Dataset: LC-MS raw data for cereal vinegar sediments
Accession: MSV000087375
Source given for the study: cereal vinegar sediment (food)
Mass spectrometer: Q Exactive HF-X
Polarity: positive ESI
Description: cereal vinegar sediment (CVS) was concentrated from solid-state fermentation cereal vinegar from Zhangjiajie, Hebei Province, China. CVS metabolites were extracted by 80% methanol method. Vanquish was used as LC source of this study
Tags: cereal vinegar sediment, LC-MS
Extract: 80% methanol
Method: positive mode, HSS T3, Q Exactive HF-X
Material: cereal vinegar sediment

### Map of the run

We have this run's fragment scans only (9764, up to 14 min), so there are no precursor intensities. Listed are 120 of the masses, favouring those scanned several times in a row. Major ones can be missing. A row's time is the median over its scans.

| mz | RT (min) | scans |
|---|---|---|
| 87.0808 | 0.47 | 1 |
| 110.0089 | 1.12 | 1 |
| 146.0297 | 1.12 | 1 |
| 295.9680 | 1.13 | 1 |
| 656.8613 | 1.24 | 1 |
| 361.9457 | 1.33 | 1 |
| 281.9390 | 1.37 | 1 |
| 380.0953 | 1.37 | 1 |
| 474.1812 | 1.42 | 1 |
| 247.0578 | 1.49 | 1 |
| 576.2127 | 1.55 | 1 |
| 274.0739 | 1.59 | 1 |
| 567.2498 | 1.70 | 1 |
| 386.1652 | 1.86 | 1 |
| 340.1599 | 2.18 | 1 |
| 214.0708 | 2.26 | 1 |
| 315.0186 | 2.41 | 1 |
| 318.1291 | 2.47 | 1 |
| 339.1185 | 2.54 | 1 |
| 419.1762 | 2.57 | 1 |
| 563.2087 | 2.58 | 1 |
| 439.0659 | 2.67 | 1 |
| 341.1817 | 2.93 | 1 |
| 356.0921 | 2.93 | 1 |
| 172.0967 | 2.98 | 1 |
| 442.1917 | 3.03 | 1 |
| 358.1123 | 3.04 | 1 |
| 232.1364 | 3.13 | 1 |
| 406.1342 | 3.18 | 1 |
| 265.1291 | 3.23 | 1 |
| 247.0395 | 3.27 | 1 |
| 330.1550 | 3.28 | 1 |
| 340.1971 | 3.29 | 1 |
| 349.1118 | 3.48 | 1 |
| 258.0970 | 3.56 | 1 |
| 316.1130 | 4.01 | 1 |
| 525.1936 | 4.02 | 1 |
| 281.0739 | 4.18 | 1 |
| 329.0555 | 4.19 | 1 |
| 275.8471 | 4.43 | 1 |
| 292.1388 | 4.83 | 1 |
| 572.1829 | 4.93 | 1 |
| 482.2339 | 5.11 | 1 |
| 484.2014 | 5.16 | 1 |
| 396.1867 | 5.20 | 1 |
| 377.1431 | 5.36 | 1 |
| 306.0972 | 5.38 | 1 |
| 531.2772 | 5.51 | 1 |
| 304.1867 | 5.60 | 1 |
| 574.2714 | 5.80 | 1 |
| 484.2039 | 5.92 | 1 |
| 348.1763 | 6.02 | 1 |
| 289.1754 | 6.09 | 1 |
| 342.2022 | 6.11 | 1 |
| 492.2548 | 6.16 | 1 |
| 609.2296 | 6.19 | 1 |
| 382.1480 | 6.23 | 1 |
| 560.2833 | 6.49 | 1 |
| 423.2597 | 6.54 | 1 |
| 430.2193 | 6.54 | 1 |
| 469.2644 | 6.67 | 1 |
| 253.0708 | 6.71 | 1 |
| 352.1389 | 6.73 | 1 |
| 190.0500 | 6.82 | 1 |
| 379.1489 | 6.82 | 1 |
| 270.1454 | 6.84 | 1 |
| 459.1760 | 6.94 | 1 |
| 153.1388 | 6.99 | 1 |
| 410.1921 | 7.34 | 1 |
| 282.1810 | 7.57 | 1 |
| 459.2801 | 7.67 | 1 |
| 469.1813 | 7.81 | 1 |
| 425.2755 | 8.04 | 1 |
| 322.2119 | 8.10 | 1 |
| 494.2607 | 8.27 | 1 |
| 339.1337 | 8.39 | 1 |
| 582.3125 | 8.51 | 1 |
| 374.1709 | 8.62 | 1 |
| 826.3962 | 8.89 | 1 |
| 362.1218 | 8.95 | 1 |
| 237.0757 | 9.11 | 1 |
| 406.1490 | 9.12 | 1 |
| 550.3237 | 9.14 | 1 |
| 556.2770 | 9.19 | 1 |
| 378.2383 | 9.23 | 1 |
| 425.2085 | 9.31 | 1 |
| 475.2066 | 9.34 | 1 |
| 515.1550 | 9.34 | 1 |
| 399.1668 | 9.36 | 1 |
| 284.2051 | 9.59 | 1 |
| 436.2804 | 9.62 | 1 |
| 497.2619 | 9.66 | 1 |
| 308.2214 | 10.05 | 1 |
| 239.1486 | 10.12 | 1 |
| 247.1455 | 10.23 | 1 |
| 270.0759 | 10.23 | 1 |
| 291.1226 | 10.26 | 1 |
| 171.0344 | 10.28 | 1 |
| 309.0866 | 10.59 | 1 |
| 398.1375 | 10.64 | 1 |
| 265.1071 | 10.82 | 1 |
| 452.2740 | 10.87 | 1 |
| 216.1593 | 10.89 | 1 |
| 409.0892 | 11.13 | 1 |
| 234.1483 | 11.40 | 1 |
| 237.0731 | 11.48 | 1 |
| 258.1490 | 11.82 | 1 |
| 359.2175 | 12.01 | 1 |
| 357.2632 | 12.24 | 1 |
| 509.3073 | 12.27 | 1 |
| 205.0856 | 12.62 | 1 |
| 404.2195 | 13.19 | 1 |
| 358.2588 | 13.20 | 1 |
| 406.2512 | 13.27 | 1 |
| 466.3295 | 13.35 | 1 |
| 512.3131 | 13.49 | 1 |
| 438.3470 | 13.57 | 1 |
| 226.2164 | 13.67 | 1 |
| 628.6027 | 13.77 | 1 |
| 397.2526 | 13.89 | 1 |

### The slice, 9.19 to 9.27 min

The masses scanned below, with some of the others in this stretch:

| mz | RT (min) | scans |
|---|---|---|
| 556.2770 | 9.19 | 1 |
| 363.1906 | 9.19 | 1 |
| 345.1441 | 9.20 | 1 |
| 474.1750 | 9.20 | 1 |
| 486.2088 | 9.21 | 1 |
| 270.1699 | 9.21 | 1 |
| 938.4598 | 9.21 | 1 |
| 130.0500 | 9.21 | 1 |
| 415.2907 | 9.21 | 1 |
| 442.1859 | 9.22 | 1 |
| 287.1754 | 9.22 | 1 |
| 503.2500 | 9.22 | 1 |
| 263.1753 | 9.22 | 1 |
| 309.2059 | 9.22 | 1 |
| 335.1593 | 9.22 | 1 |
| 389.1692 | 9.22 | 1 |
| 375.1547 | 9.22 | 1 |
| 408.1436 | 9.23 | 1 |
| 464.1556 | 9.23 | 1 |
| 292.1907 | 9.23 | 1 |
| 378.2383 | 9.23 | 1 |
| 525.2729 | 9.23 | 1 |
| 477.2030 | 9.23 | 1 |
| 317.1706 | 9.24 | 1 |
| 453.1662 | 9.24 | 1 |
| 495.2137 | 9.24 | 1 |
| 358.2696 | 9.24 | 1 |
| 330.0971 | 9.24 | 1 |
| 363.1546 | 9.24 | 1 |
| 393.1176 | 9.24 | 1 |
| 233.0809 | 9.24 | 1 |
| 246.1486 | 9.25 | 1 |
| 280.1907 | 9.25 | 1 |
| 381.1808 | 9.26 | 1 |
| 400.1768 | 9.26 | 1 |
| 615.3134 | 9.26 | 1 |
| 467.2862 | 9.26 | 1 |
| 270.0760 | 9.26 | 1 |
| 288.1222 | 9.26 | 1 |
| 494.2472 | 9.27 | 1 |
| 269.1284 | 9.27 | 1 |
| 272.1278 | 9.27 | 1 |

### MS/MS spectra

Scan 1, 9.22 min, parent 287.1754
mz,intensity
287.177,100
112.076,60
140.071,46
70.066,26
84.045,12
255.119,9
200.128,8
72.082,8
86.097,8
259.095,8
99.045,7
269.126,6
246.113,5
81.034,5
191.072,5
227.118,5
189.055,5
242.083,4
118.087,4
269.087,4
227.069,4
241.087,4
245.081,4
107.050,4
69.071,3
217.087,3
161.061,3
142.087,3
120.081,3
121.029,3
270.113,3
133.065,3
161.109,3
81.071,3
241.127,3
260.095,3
Tentative composition C17H23N2O2+.
Assigned peaks:
- 69.071 C5H9+
- 70.066 C4H8N+
- 72.082 C4H10N+
- 81.034 C5H5O+
- 81.071 C6H9+
- 84.045 C4H6NO+
- 86.097 C5H12N+
- 99.045 C5H7O2+
- 107.050 C7H7O+
- 112.076 C6H10NO+
- 118.087 C5H12NO2+
- 120.081 C8H10N+
- 121.029 C7H5O2+
- 133.065 C9H9O+
- 140.071 C7H10NO2+
- 142.087 C7H12NO2+
- 161.061 C10H9O2+
- 161.109 C10H13N2+
- 287.177 C17H23N2O2+ precursor

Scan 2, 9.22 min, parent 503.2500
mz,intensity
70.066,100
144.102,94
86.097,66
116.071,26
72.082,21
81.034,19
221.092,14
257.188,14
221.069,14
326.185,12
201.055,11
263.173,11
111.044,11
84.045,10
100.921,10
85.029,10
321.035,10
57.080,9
Ranked ion formulas (unconfirmed): C25H35N4O7+, score 0.21. Low-mass fragments fit 144.102 C7H14NO2+, 116.071 C5H10NO2+, 111.044 C6H7O2+, 86.097 C5H12N+, 85.029 C4H5O2+, 84.045 C4H6NO+, 81.034 C5H5O+, 72.082 C4H10N+, 70.066 C4H8N+. Often a marker: 86.097 (leucine or isoleucine immonium), 70.066 (proline immonium); isomers are possible.

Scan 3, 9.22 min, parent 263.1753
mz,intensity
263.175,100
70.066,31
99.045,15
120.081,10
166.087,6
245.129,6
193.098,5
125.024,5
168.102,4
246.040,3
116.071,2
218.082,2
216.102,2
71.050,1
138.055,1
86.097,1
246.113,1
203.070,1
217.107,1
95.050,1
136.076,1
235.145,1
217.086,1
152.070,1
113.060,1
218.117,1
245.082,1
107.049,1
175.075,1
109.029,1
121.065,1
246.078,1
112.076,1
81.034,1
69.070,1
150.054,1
Likely formula C15H22N2O2 ([M+H]+, ion C15H23N2O2+).
Assigned peaks:
- 70.066 C4H8N+
- 71.050 C4H7O+
- 99.045 C5H7O2+
- 116.071 C5H10NO2+
- 120.081 C8H10N+
- 138.055 C7H8NO2+
- 166.087 C9H12NO2+ (C6H11N lost)
- 168.102 C9H14NO2+ (C6H9N lost)
- 193.098 C10H13N2O2+ (C5H10 lost)
- 263.175 C15H23N2O2+ precursor

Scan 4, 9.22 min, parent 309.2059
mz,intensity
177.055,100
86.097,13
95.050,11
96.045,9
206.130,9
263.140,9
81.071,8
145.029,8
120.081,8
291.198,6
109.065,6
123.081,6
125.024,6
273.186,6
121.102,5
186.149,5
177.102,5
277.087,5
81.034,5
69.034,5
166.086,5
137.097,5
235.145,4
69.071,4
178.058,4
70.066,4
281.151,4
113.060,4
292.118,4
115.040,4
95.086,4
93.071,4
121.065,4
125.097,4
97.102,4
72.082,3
Low-mass fragments fit 125.024 C6H5O3+, 123.081 C8H11O+, 121.102 C9H13+, 120.081 C8H10N+, 109.065 C7H9O+, 96.045 C5H6NO+, 95.050 C6H7O+, 86.097 C5H12N+, 81.071 C6H9+.

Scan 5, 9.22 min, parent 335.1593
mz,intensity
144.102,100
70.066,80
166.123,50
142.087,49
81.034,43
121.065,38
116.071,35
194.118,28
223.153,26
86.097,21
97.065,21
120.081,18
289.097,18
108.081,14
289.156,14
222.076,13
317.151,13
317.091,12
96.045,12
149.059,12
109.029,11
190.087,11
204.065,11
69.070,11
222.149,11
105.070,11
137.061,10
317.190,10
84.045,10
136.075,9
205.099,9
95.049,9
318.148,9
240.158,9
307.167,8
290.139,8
Tentative composition C17H23N2O5+.
Assigned peaks:
- 69.070 C5H9+
- 70.066 C4H8N+
- 81.034 C5H5O+
- 84.045 C4H6NO+
- 86.097 C5H12N+
- 95.049 C6H7O+
- 96.045 C5H6NO+
- 97.065 C6H9O+
- 105.070 C8H9+
- 108.081 C7H10N+
- 109.029 C6H5O2+
- 116.071 C5H10NO2+
- 120.081 C8H10N+
- 121.065 C8H9O+
- 136.075 C8H10NO+
- 137.061 C8H9O2+
- 142.087 C7H12NO2+
- 144.102 C7H14NO2+
- 149.059 C9H9O2+
- 166.123 C10H16NO+
- 190.087 C11H12NO2+
- 194.118 C11H16NO2+
- 205.099 C11H13N2O2+
- 222.149 C13H20NO2+
- 289.156 C16H21N2O3+ (CH2O2 lost)
- 290.139 C16H20NO4+ (CH3NO lost)
- 307.167 C16H23N2O4+ (CO lost)
- 317.151 C17H21N2O4+ (H2O lost)

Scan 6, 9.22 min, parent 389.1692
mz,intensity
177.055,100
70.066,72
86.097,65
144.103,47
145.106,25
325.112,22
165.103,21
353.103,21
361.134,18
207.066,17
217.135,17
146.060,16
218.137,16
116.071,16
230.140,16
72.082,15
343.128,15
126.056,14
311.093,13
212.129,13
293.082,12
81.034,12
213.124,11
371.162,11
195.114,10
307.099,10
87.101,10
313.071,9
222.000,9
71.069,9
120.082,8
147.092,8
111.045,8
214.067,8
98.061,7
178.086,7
Tentative composition C20H25N2O6+.
Assigned peaks:
- 70.066 C4H8N+
- 72.082 C4H10N+
- 81.034 C5H5O+
- 86.097 C5H12N+
- 98.061 C5H8NO+
- 111.045 C6H7O2+
- 116.071 C5H10NO2+
- 120.082 C8H10N+
- 126.056 C6H8NO2+
- 144.103 C7H14NO2+
- 146.060 C9H8NO+
- 147.092 C9H11N2+
- 165.103 C9H13N2O+
- 177.055 C10H9O3+
- 178.086 C10H12NO2+
- 195.114 C10H15N2O2+
- 207.066 C11H11O4+
- 212.129 C11H18NO3+
- 213.124 C10H17N2O3+
- 217.135 C13H17N2O+
- 230.140 C11H20NO4+
- 293.082 C18H13O4+
- 311.093 C18H15O5+
- 371.162 C20H23N2O5+ (H2O lost)

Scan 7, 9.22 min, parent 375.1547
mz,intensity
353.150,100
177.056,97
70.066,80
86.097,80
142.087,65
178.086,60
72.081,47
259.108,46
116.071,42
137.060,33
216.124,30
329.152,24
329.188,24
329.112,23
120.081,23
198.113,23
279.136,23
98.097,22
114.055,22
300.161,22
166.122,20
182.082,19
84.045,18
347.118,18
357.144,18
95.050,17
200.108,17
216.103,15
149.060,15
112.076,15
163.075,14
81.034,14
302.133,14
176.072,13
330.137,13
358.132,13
Tentative composition C19H23N2O6+.
Assigned peaks:
- 70.066 C4H8N+
- 72.081 C4H10N+
- 81.034 C5H5O+
- 84.045 C4H6NO+
- 86.097 C5H12N+
- 95.050 C6H7O+
- 98.097 C6H12N+
- 112.076 C6H10NO+
- 114.055 C5H8NO2+
- 116.071 C5H10NO2+
- 120.081 C8H10N+
- 137.060 C8H9O2+
- 142.087 C7H12NO2+
- 149.060 C9H9O2+
- 166.122 C10H16NO+
- 176.072 C10H10NO2+
- 177.056 C10H9O3+
- 178.086 C10H12NO2+
- 182.082 C9H12NO3+
- 198.113 C10H16NO3+
- 200.108 C13H14NO+
- 216.103 C13H14NO2+
- 216.124 C10H18NO4+
- 259.108 C14H15N2O3+
- 279.136 C14H19N2O4+ (C5H4O2 lost)
- 300.161 C18H22NO3+ (CHNO3 lost)
- 329.152 C18H21N2O4+ (CH2O2 lost)

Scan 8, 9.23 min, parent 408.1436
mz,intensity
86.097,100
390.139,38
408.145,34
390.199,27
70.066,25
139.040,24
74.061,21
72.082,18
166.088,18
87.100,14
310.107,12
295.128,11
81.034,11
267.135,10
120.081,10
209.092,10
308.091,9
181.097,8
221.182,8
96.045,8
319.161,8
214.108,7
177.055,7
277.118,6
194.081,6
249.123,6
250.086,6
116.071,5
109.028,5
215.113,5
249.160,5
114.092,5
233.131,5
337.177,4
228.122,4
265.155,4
Low-mass fragments fit 166.088 C9H12NO2+, 139.040 C7H7O3+, 120.081 C8H10N+, 116.071 C5H10NO2+, 96.045 C5H6NO+, 86.097 C5H12N+, 81.034 C5H5O+, 74.061 C3H8NO+, 72.082 C4H10N+, 70.066 C4H8N+. Often a marker: 86.097 (leucine or isoleucine immonium), 70.066 (proline immonium); isomers are possible.

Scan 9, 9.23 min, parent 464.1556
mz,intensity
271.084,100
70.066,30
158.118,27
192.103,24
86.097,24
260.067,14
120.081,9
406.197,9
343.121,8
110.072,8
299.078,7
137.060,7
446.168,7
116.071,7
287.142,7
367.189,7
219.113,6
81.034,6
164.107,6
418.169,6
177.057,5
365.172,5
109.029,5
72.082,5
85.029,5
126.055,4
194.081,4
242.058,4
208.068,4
Ranked ion formulas (unconfirmed): C23H22N5O6+, score 0.15. Low-mass fragments fit 158.118 C8H16NO2+, 120.081 C8H10N+, 116.071 C5H10NO2+, 110.072 C5H8N3+, 109.029 C6H5O2+, 86.097 C5H12N+, 81.034 C5H5O+, 70.066 C4H8N+. Often a marker: 86.097 (leucine or isoleucine immonium), 70.066 (proline immonium); isomers are possible.

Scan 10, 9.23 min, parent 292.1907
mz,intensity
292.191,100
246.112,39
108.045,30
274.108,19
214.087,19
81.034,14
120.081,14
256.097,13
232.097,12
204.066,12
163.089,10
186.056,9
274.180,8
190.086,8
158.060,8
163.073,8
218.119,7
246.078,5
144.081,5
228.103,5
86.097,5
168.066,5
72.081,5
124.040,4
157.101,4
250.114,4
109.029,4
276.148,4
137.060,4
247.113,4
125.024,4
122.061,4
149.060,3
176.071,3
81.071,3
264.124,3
Tentative composition C17H26NO3+.

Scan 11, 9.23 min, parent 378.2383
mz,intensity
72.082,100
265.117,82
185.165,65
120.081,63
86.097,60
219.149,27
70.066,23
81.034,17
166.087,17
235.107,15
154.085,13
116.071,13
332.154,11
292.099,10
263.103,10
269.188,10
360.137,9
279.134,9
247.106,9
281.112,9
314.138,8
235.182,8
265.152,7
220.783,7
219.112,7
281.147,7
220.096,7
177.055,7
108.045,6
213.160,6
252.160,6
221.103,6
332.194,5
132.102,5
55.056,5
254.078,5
[M+H]+ of C20H31N3O4; a weak lead is Leu-Val-Phe, CC(C)CC(N)C(=O)NC(C(=O)NC(Cc1ccccc1)C(=O)O)C(C)C or something close to it.
Assigned peaks:
- 70.066 C4H8N+
- 72.082 C4H10N+
- 81.034 C5H5O+
- 86.097 C5H12N+
- 108.045 C6H6NO+
- 116.071 C5H10NO2+
- 120.081 C8H10N+
- 132.102 C6H14NO2+
- 166.087 C9H12NO2+
- 177.055 C10H9O3+
- 185.165 C10H21N2O+
- 213.160 C11H21N2O2+
- 219.149 C13H19N2O+
- 235.182 C14H23N2O+
- 252.160 C14H22NO3+
- 263.103 C13H15N2O4+
- 269.188 C14H25N2O3+

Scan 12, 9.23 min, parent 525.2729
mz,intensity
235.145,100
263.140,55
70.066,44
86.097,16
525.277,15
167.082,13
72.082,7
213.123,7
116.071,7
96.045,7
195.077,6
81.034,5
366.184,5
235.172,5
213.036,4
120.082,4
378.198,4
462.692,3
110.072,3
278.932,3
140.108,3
Tentative composition C28H37N4O6+.
Assigned peaks:
- 70.066 C4H8N+
- 72.082 C4H10N+
- 81.034 C5H5O+
- 86.097 C5H12N+
- 96.045 C5H6NO+
- 116.071 C5H10NO2+
- 167.082 C8H11N2O2+
- 195.077 C9H11N2O3+
- 235.145 C13H19N2O2+
- 263.140 C14H19N2O3+
- 366.184 C21H24N3O3+
- 525.277 C28H37N4O6+ precursor

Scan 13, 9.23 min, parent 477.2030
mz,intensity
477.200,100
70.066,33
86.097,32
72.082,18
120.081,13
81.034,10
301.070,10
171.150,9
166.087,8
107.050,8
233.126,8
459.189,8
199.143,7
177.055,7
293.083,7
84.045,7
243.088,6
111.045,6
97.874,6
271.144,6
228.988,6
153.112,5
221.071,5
Low-mass fragments fit 171.150 C9H19N2O+, 120.081 C8H10N+, 111.045 C6H7O2+, 86.097 C5H12N+, 84.045 C4H6NO+, 81.034 C5H5O+, 72.082 C4H10N+, 70.066 C4H8N+. Often a marker: 120.081 (phenylalanine immonium), 86.097 (leucine or isoleucine immonium), 84.045 (glutamate or glutamine fragment); isomers are possible.

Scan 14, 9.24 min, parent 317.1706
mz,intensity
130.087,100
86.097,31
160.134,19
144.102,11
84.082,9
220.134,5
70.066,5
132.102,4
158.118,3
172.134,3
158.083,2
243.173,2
Likely formula C14H24N2O6 ([M+H]+, ion C14H25N2O6+).
Candidates for C14H24N2O6 [M+H]+, with the chance of each:
- CC(C)CC(NC(=O)C(=O)NC(CC(C)C)C(=O)O)C(=O)O, p=6%
- CCC(C)C(NC(=O)C(=O)NC(C(=O)O)C(C)CC)C(=O)O, p=4%
- none of these, p=90%
Assigned peaks:
- 70.066 C4H8N+
- 84.082 C5H10N+
- 86.097 C5H12N+
- 130.087 C6H12NO2+
- 144.102 C7H14NO2+
- 160.134 C8H18NO2+
- 220.134 C13H18NO2+

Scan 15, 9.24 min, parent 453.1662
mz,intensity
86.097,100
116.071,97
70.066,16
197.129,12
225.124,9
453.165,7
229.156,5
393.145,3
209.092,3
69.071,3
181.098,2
Ranked ion formulas (unconfirmed): C24H25N2O7+, score 0.23; C19H30N2NaO7S+, score 0.18. Low-mass fragments fit 116.071 C5H10NO2+, 86.097 C5H12N+, 70.066 C4H8N+. Often a marker: 86.097 (leucine or isoleucine immonium), 70.066 (proline immonium); isomers are possible.

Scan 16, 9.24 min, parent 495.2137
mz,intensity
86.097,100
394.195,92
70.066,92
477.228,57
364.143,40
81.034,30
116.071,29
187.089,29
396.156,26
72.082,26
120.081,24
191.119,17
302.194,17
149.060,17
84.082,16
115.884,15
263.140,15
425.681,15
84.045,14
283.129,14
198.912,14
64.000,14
Low-mass fragments fit 120.081 C8H10N+, 116.071 C5H10NO2+, 86.097 C5H12N+, 84.045 C4H6NO+, 81.034 C5H5O+, 72.082 C4H10N+. Often a marker: 120.081 (phenylalanine immonium), 86.097 (leucine or isoleucine immonium); isomers are possible.

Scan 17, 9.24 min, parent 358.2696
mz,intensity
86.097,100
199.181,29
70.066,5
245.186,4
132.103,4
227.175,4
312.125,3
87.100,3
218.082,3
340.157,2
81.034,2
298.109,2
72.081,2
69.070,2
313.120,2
Likely formula C18H35N3O4 ([M+H]+, ion C18H36N3O4+).
Candidates for C18H35N3O4 [M+H]+, with the chance of each:
- Leu-leu-leu, CC(C)CC(N)C(=O)NC(CC(C)C)C(=O)NC(CC(C)C)C(=O)O, p=15%
- Ile-Ile-Ile, CCC(C)C(N)C(=O)NC(C(=O)NC(C(=O)O)C(C)CC)C(C)CC, p=4%
- none of these, p=81%
Assigned peaks:
- 70.066 C4H8N+
- 86.097 C5H12N+
- 199.181 C11H23N2O+
- 245.186 C12H25N2O3+

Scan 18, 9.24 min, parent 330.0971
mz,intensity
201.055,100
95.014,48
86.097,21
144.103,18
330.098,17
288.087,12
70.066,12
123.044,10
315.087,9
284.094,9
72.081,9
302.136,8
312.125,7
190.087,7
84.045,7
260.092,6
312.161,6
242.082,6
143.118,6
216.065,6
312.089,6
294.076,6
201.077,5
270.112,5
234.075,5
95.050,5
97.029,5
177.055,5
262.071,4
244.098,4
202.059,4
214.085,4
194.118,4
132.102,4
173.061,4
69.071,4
Ion formula C17H16NO6+; adduct and structure open.
Assigned peaks:
- 69.071 C5H9+
- 70.066 C4H8N+
- 84.045 C4H6NO+
- 95.014 C5H3O2+
- 95.050 C6H7O+
- 97.029 C5H5O2+
- 123.044 C7H7O2+
- 173.061 C11H9O2+
- 177.055 C10H9O3+
- 190.087 C11H12NO2+
- 201.055 C12H9O3+
- 242.082 C14H12NO3+ (C3H4O3 lost)
- 244.098 C14H14NO3+ (C3H2O3 lost)
- 262.071 C13H12NO5+ (C4H4O lost)
- 288.087 C15H14NO5+ (C2H2O lost)
- 312.089 C17H14NO5+ (H2O lost)
- 330.098 C17H16NO6+ precursor

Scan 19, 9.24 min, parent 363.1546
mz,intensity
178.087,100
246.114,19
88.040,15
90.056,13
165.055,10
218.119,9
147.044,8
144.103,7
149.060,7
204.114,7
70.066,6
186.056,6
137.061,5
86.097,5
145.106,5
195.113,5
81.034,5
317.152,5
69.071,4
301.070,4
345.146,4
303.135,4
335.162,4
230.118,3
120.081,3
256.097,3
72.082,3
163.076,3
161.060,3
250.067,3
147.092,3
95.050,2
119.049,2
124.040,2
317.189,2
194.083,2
Tentative composition C18H23N2O6+.
Assigned peaks:
- 69.071 C5H9+
- 70.066 C4H8N+
- 81.034 C5H5O+
- 86.097 C5H12N+
- 88.040 C3H6NO2+
- 90.056 C3H8NO2+
- 137.061 C8H9O2+
- 144.103 C7H14NO2+
- 147.044 C9H7O2+
- 149.060 C9H9O2+
- 165.055 C9H9O3+
- 178.087 C10H12NO2+
- 186.056 C11H8NO2+
- 195.113 C10H15N2O2+
- 218.119 C13H16NO2+
- 246.114 C14H16NO3+
- 317.152 C17H21N2O4+ (CH2O2 lost)

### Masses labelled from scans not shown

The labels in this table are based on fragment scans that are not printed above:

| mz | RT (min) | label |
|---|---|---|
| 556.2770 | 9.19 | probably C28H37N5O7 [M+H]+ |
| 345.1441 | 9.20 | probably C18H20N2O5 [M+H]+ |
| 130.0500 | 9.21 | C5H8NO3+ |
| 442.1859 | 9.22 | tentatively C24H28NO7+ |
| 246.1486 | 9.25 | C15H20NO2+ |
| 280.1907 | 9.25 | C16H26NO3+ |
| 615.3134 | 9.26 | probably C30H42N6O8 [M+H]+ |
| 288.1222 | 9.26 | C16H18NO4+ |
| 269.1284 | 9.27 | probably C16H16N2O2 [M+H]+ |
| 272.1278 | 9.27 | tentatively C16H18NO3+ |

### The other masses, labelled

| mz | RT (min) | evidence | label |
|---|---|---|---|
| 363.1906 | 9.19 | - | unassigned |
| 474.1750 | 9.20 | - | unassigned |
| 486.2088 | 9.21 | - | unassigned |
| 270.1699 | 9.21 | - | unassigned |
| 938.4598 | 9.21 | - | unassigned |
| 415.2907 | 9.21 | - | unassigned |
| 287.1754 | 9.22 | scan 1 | tentatively C17H23N2O2+ |
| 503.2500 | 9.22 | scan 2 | unassigned |
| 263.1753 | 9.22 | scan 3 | probably C15H22N2O2 [M+H]+ |
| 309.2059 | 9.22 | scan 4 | unassigned |
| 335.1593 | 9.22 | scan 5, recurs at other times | tentatively C17H23N2O5+ (perhaps background, or a peak's tail) |
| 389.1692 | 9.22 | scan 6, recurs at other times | tentatively C20H25N2O6+ (perhaps background, or a peak's tail) |
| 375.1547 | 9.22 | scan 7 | tentatively C19H23N2O6+ |
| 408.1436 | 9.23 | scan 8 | unassigned |
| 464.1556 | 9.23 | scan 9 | unassigned |
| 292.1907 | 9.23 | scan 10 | tentatively C17H26NO3+ |
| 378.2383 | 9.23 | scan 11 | tentatively Leu-Val-Phe or an isomer, C20H31N3O4 [M+H]+ |
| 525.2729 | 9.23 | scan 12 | tentatively C28H37N4O6+ |
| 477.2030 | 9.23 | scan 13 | unassigned |
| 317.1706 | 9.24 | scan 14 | probably C14H24N2O6 [M+H]+ |
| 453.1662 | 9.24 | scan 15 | unassigned |
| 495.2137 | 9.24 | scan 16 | unassigned |
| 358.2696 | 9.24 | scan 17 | probably C18H35N3O4 [M+H]+ |
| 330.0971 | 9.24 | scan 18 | C17H16NO6+ |
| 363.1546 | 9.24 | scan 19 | tentatively C18H23N2O6+ |
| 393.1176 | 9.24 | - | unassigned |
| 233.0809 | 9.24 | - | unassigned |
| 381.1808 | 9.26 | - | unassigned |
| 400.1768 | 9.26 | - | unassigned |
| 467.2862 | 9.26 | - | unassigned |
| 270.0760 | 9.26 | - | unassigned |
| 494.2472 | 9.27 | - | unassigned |